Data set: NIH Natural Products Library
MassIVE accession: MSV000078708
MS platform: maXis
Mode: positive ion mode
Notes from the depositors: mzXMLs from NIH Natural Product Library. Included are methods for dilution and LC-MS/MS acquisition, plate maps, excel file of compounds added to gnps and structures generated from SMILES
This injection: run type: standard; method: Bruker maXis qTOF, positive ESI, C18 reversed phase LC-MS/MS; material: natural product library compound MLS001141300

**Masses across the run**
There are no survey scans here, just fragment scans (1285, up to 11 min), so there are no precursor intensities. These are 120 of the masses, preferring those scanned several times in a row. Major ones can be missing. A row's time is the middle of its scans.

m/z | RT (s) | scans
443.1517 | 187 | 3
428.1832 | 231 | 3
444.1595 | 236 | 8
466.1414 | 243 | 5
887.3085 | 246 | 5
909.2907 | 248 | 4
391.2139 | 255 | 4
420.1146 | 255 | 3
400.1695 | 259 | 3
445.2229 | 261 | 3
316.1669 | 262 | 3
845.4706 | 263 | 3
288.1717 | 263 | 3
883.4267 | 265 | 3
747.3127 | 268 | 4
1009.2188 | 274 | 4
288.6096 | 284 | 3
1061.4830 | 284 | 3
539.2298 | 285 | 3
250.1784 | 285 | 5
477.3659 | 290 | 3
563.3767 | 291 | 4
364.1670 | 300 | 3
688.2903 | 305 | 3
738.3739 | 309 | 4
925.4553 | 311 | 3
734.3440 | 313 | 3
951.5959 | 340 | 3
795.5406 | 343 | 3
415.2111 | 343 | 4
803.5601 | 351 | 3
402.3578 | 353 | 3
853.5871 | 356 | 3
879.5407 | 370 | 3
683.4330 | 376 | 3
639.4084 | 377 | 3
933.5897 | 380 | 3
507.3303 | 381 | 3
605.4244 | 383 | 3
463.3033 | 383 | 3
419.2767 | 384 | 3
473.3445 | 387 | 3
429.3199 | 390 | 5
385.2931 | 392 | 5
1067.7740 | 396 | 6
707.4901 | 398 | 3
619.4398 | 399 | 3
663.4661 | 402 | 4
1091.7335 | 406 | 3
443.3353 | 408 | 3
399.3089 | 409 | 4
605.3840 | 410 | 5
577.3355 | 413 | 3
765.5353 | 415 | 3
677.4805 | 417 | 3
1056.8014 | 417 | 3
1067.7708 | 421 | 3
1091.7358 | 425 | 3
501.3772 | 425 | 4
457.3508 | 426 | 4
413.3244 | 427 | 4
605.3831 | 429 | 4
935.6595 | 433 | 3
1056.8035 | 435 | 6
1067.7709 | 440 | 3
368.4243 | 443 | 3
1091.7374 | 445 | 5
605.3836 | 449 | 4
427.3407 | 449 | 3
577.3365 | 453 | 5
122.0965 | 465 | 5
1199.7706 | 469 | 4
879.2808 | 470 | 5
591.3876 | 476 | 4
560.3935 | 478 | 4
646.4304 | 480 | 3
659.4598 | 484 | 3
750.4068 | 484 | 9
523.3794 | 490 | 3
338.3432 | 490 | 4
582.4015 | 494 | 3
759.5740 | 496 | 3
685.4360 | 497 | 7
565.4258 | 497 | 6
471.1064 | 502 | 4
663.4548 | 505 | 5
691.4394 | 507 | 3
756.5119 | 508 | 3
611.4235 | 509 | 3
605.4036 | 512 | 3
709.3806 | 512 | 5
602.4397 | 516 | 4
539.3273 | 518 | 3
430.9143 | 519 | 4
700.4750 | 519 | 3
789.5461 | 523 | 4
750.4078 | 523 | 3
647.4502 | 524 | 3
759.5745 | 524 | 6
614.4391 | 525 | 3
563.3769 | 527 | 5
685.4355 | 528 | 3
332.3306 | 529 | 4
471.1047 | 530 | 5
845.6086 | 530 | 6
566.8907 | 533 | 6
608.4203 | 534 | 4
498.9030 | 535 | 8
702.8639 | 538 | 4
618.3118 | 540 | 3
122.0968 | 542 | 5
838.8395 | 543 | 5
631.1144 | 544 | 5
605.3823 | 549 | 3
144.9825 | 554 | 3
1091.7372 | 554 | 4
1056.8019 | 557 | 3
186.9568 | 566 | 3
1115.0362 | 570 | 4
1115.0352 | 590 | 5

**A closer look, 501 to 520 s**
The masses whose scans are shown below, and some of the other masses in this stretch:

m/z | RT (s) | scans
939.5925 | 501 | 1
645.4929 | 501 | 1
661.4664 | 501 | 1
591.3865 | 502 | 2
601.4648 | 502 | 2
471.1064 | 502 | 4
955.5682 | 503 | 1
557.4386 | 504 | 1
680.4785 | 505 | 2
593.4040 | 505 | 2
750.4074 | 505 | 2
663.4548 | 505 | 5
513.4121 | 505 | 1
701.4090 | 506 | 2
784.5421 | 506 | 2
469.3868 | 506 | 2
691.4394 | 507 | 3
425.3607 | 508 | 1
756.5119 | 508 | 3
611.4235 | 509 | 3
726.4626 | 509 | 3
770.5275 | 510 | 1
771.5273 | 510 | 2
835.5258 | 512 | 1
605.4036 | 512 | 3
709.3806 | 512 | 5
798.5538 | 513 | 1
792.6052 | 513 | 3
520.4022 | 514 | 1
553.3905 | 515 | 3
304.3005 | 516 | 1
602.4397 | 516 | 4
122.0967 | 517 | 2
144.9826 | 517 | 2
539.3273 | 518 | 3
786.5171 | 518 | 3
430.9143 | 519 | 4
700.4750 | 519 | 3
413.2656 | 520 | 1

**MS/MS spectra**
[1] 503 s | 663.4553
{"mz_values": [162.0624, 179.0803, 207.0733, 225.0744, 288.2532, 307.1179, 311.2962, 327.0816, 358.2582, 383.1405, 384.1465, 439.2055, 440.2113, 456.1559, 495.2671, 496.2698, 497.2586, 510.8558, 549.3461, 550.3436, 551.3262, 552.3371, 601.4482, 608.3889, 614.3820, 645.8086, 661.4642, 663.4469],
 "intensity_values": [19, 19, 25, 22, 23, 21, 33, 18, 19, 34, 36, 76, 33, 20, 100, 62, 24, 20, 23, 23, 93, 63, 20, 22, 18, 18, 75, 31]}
C42H64O4P+; most likely C42H63O4P as [M+H]+. No structure assigned.

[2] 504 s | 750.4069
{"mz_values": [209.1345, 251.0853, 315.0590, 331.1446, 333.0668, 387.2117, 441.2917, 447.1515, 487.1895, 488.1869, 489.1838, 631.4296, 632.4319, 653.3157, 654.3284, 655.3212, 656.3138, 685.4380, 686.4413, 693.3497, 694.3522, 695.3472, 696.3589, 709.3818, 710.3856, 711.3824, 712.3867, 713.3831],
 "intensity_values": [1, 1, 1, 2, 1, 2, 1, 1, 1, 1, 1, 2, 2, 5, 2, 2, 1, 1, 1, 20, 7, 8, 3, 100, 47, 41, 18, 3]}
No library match. Tentative formulas, best first: C39H60NO13+ 0.09.

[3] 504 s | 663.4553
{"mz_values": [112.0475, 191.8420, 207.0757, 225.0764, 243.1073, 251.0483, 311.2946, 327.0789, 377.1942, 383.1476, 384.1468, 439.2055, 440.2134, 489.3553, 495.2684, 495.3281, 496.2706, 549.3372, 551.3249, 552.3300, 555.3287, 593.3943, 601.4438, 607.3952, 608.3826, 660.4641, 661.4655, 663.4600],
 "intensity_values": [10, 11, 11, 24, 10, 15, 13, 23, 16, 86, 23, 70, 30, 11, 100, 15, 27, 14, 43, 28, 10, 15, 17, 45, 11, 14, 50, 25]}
C42H64O4P+; most likely C42H63O4P as [M+H]+. No structure assigned.

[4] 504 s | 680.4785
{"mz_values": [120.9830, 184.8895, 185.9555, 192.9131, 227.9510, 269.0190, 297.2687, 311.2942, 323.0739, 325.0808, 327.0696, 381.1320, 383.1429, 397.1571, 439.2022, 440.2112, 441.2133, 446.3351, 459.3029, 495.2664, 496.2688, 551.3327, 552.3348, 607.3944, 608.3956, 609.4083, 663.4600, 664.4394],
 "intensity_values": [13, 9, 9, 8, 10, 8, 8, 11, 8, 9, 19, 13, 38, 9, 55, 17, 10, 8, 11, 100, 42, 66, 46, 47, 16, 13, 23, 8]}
Elutes with scan 1, and together they fit one molecule, C42H63O4P, as [M+H]+ there and [M+NH4]+ here. That would make the ion C42H67NO4P+.
Peak formulas, by exact mass:
  m/z 663.4600 C42H64O4P+ loss of NH3
  m/z 609.4083 C38H58O4P+ loss of C4H9N
  m/z 607.3944 C38H56O4P+ loss of C4H11N
  m/z 551.3327 C34H48O4P+
  m/z 495.2664 C30H40O4P+
  m/z 459.3029 C28H44O3P+
  m/z 439.2022 C26H32O4P+
  m/z 397.1571 C23H26O4P+
  m/z 383.1429 C22H24O4P+

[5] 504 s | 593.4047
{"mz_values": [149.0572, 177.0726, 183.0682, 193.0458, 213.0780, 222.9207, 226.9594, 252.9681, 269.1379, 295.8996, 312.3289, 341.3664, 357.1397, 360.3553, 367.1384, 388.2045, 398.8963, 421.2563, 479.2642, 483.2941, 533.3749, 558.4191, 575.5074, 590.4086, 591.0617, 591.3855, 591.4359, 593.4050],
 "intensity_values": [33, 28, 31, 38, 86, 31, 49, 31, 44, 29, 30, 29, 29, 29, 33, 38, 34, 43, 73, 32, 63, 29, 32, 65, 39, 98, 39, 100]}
Ion formula probably C32H58NaO8+. A better scan would help confirm this.

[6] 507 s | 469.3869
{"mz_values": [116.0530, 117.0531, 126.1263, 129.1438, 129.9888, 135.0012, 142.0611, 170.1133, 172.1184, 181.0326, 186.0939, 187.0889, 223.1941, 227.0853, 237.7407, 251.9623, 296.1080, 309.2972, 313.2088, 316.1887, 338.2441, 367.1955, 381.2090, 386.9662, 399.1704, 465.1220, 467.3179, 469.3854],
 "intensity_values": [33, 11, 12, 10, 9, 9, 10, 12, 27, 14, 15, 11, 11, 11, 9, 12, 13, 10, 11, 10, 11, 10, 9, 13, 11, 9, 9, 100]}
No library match. No confident formula. Fragments with one fitting formula: 126.1263 C8H16N+, 117.0531 C5H9O3+.

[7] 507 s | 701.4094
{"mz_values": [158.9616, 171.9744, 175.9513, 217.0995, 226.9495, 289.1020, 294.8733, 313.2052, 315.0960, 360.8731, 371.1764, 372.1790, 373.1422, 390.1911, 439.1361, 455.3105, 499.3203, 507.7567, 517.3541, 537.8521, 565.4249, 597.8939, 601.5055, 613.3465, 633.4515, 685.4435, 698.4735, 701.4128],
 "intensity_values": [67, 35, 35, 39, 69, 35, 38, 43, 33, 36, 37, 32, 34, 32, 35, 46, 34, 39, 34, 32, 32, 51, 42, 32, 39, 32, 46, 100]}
Elutes with scan 1, and the two masses fit one molecule, C42H63O4P, as [M+H]+ there and [M+K]+ here. The ion is then C42H63KO4P+.

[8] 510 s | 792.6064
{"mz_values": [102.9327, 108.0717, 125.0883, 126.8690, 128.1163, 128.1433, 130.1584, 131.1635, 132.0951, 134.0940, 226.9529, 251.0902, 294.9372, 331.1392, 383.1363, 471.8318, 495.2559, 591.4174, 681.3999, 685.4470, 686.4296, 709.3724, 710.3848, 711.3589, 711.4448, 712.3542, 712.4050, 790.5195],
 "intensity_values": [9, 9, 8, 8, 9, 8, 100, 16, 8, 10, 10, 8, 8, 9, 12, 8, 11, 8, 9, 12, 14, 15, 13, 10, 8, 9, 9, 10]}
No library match. No confident formula. Fragments with one fitting formula: 130.1584 C8H20N+, 128.1433 C8H18N+.

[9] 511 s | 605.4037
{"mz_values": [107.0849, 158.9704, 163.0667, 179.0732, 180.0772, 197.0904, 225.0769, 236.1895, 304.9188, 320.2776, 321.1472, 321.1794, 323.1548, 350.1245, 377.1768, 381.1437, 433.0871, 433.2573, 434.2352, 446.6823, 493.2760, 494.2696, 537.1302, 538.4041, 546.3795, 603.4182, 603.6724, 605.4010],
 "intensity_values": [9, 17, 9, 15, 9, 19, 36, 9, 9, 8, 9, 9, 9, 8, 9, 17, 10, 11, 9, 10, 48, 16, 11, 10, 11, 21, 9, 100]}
Ion formula probably C33H58NaO8+. A better scan would help confirm this.

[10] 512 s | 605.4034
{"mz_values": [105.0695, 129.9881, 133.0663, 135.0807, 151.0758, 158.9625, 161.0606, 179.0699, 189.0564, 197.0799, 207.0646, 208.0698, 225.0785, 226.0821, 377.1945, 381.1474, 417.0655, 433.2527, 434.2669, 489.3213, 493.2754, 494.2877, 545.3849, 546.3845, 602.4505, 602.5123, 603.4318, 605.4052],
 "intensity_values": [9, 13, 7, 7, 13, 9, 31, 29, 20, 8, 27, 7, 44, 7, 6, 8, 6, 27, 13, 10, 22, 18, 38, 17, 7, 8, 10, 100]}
C33H58NaO8+; most likely C33H58O8 as [M+Na]+. No structure assigned. A better scan would help confirm this. Estimated probability 0.72.
Peak formulas, by exact mass:
  m/z 605.4052 precursor
  m/z 493.2754 C25H42NaO8+
  m/z 489.3213 C27H46NaO6+
  m/z 433.2527 C23H38NaO6+
  m/z 377.1945 C19H30NaO6+
  m/z 225.0785 C11H13O5+
  m/z 189.0564 C11H9O3+
  m/z 161.0606 C10H9O2+
  m/z 151.0758 C9H11O2+
  m/z 135.0807 C9H11O+
  m/z 133.0663 C9H9O+

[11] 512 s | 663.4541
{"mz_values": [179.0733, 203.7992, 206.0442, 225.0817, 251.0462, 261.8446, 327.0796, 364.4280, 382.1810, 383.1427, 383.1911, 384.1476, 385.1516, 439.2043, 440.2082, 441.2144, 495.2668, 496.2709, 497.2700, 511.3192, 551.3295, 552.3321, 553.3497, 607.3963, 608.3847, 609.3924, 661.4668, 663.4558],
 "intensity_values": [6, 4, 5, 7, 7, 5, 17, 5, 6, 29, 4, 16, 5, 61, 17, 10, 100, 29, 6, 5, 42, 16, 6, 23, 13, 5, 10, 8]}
Tentative: Tris(2,4-di-tert-butylphenyl)phosphate (C42H63O4P, [M+H]+), CC(C)(C)c1ccc(OP(=O)(Oc2ccc(C(C)(C)C)cc2C(C)(C)C)Oc2ccc(C(C)(C)C)cc2C(C)(C)C)c(C(C)(C)C)c1, or a close isomer. Compound class: Organic phosphoric acids and derivatives.
Peak formulas, by exact mass:
  m/z 663.4558 precursor
  m/z 607.3963 C38H56O4P+ loss of C4H8
  m/z 551.3295 C34H48O4P+
  m/z 495.2668 C30H40O4P+
  m/z 439.2043 C26H32O4P+
  m/z 383.1427 C22H24O4P+

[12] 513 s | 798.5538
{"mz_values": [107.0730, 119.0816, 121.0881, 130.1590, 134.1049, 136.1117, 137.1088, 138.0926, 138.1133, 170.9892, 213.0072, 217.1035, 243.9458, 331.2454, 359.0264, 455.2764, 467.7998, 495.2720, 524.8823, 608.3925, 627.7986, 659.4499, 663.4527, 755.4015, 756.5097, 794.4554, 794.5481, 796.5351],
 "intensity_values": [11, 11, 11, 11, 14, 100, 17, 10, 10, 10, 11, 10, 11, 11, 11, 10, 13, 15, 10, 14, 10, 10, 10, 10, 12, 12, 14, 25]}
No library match. No confident formula. Losses from the precursor: C3H6 to 756.5097. Fragments with one fitting formula: 137.1088 C8H13N2+, 130.1590 C8H20N+.

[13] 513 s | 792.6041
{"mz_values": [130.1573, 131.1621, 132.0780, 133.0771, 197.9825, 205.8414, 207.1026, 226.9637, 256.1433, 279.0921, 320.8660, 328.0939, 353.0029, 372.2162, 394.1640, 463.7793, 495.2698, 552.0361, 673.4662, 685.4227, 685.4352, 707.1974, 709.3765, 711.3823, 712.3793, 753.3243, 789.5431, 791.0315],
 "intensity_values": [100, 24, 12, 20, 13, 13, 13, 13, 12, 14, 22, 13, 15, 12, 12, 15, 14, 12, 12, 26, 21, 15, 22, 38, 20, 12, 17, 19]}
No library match. No confident formula.

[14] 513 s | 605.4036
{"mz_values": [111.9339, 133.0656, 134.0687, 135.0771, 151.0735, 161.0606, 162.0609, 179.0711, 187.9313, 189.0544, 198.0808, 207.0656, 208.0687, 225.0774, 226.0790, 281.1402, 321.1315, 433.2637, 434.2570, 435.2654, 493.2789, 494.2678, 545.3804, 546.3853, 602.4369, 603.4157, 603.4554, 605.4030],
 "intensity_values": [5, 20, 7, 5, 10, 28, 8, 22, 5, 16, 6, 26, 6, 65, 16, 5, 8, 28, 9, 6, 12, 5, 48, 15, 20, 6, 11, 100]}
Ion formula probably C33H58NaO8+. Estimated probability 0.63.
Peak formulas, by exact mass:
  m/z 605.4030 precursor
  m/z 545.3804 C31H54NaO6+ loss of C2H4O2
  m/z 493.2789 C25H42NaO8+
  m/z 281.1402 C15H21O5+
  m/z 225.0774 C11H13O5+
  m/z 179.0711 C10H11O3+
  m/z 161.0606 C10H9O2+
  m/z 151.0735 C7H12NaO2+
  m/z 135.0771 C7H12NaO+
  m/z 133.0656 C9H9O+

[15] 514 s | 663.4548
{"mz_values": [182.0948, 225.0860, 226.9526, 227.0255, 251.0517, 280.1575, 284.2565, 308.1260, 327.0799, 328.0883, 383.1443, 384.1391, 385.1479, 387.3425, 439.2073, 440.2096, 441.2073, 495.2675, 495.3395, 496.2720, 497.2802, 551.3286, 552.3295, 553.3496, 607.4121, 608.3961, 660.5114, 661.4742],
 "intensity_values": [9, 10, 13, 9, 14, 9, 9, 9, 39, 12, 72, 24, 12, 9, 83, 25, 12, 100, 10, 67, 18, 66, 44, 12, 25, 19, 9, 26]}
Likely Tris(2,4-di-tert-butylphenyl)phosphate, CC(C)(C)c1ccc(OP(=O)(Oc2ccc(C(C)(C)C)cc2C(C)(C)C)Oc2ccc(C(C)(C)C)cc2C(C)(C)C)c(C(C)(C)C)c1 (C42H63O4P, [M+H]+). Estimated probability 0.77. Class: Organic phosphoric acids and derivatives.
Peak formulas, by exact mass:
  m/z 553.3496 C34H50O4P+
  m/z 551.3286 C34H48O4P+
  m/z 497.2802 C30H42O4P+
  m/z 495.2675 C30H40O4P+
  m/z 439.2073 C26H32O4P+
  m/z 383.1443 C22H24O4P+
Chance of each structure for C42H63O4P [M+H]+:
  Tris(2,4-di-tert-butylphenyl)phosphate, CC(C)(C)c1ccc(OP(=O)(Oc2ccc(C(C)(C)C)cc2C(C)(C)C)Oc2ccc(C(C)(C)C)cc2C(C)(C)C)c(C(C)(C)C)c1 (0.77)
  something else (0.23)

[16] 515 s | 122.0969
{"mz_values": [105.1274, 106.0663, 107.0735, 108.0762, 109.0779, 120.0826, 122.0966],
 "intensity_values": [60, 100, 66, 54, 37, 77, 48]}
Tentatively N,N-Dimethylaniline, CN(C)c1ccccc1 (C8H11N, [M+H]+). Much of the strong signal is not assigned to this ion.

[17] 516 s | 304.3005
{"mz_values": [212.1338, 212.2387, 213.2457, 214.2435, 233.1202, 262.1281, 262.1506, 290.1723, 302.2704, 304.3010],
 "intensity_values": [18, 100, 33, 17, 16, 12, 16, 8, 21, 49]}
Ion formula probably C21H38N+. Estimated probability 0.85. Class: Benzene and substituted derivatives.
Peak formulas, by exact mass:
  m/z 304.3010 precursor
  m/z 212.2387 C14H30N+ loss of C7H8

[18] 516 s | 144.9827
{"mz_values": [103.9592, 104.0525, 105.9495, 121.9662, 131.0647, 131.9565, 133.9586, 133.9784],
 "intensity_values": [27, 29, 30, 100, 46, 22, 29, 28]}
Likely inorganic or metal-containing ion. A better scan would help confirm this. Estimated probability 0.56.

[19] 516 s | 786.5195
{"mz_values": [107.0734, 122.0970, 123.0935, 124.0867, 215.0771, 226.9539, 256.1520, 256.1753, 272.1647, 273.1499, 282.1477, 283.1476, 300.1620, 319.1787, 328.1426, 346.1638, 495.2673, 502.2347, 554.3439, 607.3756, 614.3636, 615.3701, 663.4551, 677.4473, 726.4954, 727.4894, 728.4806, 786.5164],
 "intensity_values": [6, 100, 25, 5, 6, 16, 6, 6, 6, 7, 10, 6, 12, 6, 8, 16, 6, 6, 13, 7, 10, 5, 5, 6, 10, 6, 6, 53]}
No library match. No confident formula. Losses from the precursor: C2H4O2 to 726.4954. Fragments with one fitting formula: 123.0935 C7H11N2+.

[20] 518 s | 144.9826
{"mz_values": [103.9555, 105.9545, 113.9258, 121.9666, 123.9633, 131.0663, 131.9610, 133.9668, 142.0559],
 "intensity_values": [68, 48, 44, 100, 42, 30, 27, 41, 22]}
Likely inorganic or metal-containing ion. A better scan would help confirm this. Estimated probability 0.68.

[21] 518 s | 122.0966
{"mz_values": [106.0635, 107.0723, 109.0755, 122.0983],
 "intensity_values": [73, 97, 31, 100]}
C8H12N+; most likely C8H11N as [M+H]+. No structure assigned. Estimated probability 0.98.
Peak formulas, by exact mass:
  m/z 122.0983 precursor
  m/z 106.0635 C7H8N+ loss of CH4
Chance of each structure for C8H11N [M+H]+:
  N,N-Dimethylaniline, CN(C)c1ccccc1 (0.37)
  3,5-Xylidine, Cc1cc(C)cc(N)c1 (0.14)
  3,4-Dimethylaniline, Cc1ccc(N)cc1C (0.12)
  2,4,6-Trimethylpyridine, Cc1cc(C)nc(C)c1 (0.10)
  something else (0.27)

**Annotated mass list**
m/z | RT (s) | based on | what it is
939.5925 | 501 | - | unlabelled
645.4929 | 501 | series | likely a PEG-type polymer or detergent, one of a series with steps of C2H4O
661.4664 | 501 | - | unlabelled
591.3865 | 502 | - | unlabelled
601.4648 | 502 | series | likely a PEG-type polymer or detergent, one of a series with steps of C2H4O
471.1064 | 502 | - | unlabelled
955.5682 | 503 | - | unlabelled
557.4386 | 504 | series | likely a PEG-type polymer or detergent, one of a series with steps of C2H4O
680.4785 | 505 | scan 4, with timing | probably [M+NH4]+ of the molecule that gives 663.4548 (likely Tris(2,4-di-tert-butylphenyl)phosphate), usually a lab contaminant
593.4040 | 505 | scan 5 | tentatively C32H58NaO8+
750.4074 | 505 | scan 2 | unlabelled
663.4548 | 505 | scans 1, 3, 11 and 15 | likely Tris(2,4-di-tert-butylphenyl)phosphate, C42H63O4P [M+H]+, usually a lab contaminant
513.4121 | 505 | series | likely a PEG-type polymer or detergent, one of a series with steps of C2H4O
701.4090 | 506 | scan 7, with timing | probably [M+K]+ of the molecule that gives 663.4548 (likely Tris(2,4-di-tert-butylphenyl)phosphate), usually a lab contaminant
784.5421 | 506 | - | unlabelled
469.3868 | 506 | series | likely a PEG-type polymer or detergent, one of a series with steps of C2H4O
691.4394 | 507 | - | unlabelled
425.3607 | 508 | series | likely a PEG-type polymer or detergent, one of a series with steps of C2H4O
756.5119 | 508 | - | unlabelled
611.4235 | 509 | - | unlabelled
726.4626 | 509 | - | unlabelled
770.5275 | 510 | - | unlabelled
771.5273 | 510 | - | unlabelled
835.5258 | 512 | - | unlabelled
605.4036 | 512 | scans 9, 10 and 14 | probably C33H58O8 [M+Na]+
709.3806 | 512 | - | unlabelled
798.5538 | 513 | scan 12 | unlabelled
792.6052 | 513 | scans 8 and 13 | unlabelled
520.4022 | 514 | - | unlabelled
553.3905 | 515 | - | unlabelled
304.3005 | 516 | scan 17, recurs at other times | tentatively C21H38N+ (perhaps background, or a peak's tail)
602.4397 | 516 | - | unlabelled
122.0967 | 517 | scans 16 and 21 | tentatively N,N-Dimethylaniline, C8H11N [M+H]+ (the spectrum may be mixed), usually a lab contaminant
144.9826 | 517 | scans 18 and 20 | probably an inorganic or metal-containing ion
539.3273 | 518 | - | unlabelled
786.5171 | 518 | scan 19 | unlabelled
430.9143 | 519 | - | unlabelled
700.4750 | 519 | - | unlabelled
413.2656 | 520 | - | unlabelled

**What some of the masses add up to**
- At 505 s, 3 masses probably come from one molecule, likely Tris(2,4-di-tert-butylphenyl)phosphate (C42H63O4P), usually a lab contaminant: 663.4548 [M+H]+, 680.4785 [M+NH4]+ and 701.4090 [M+K]+.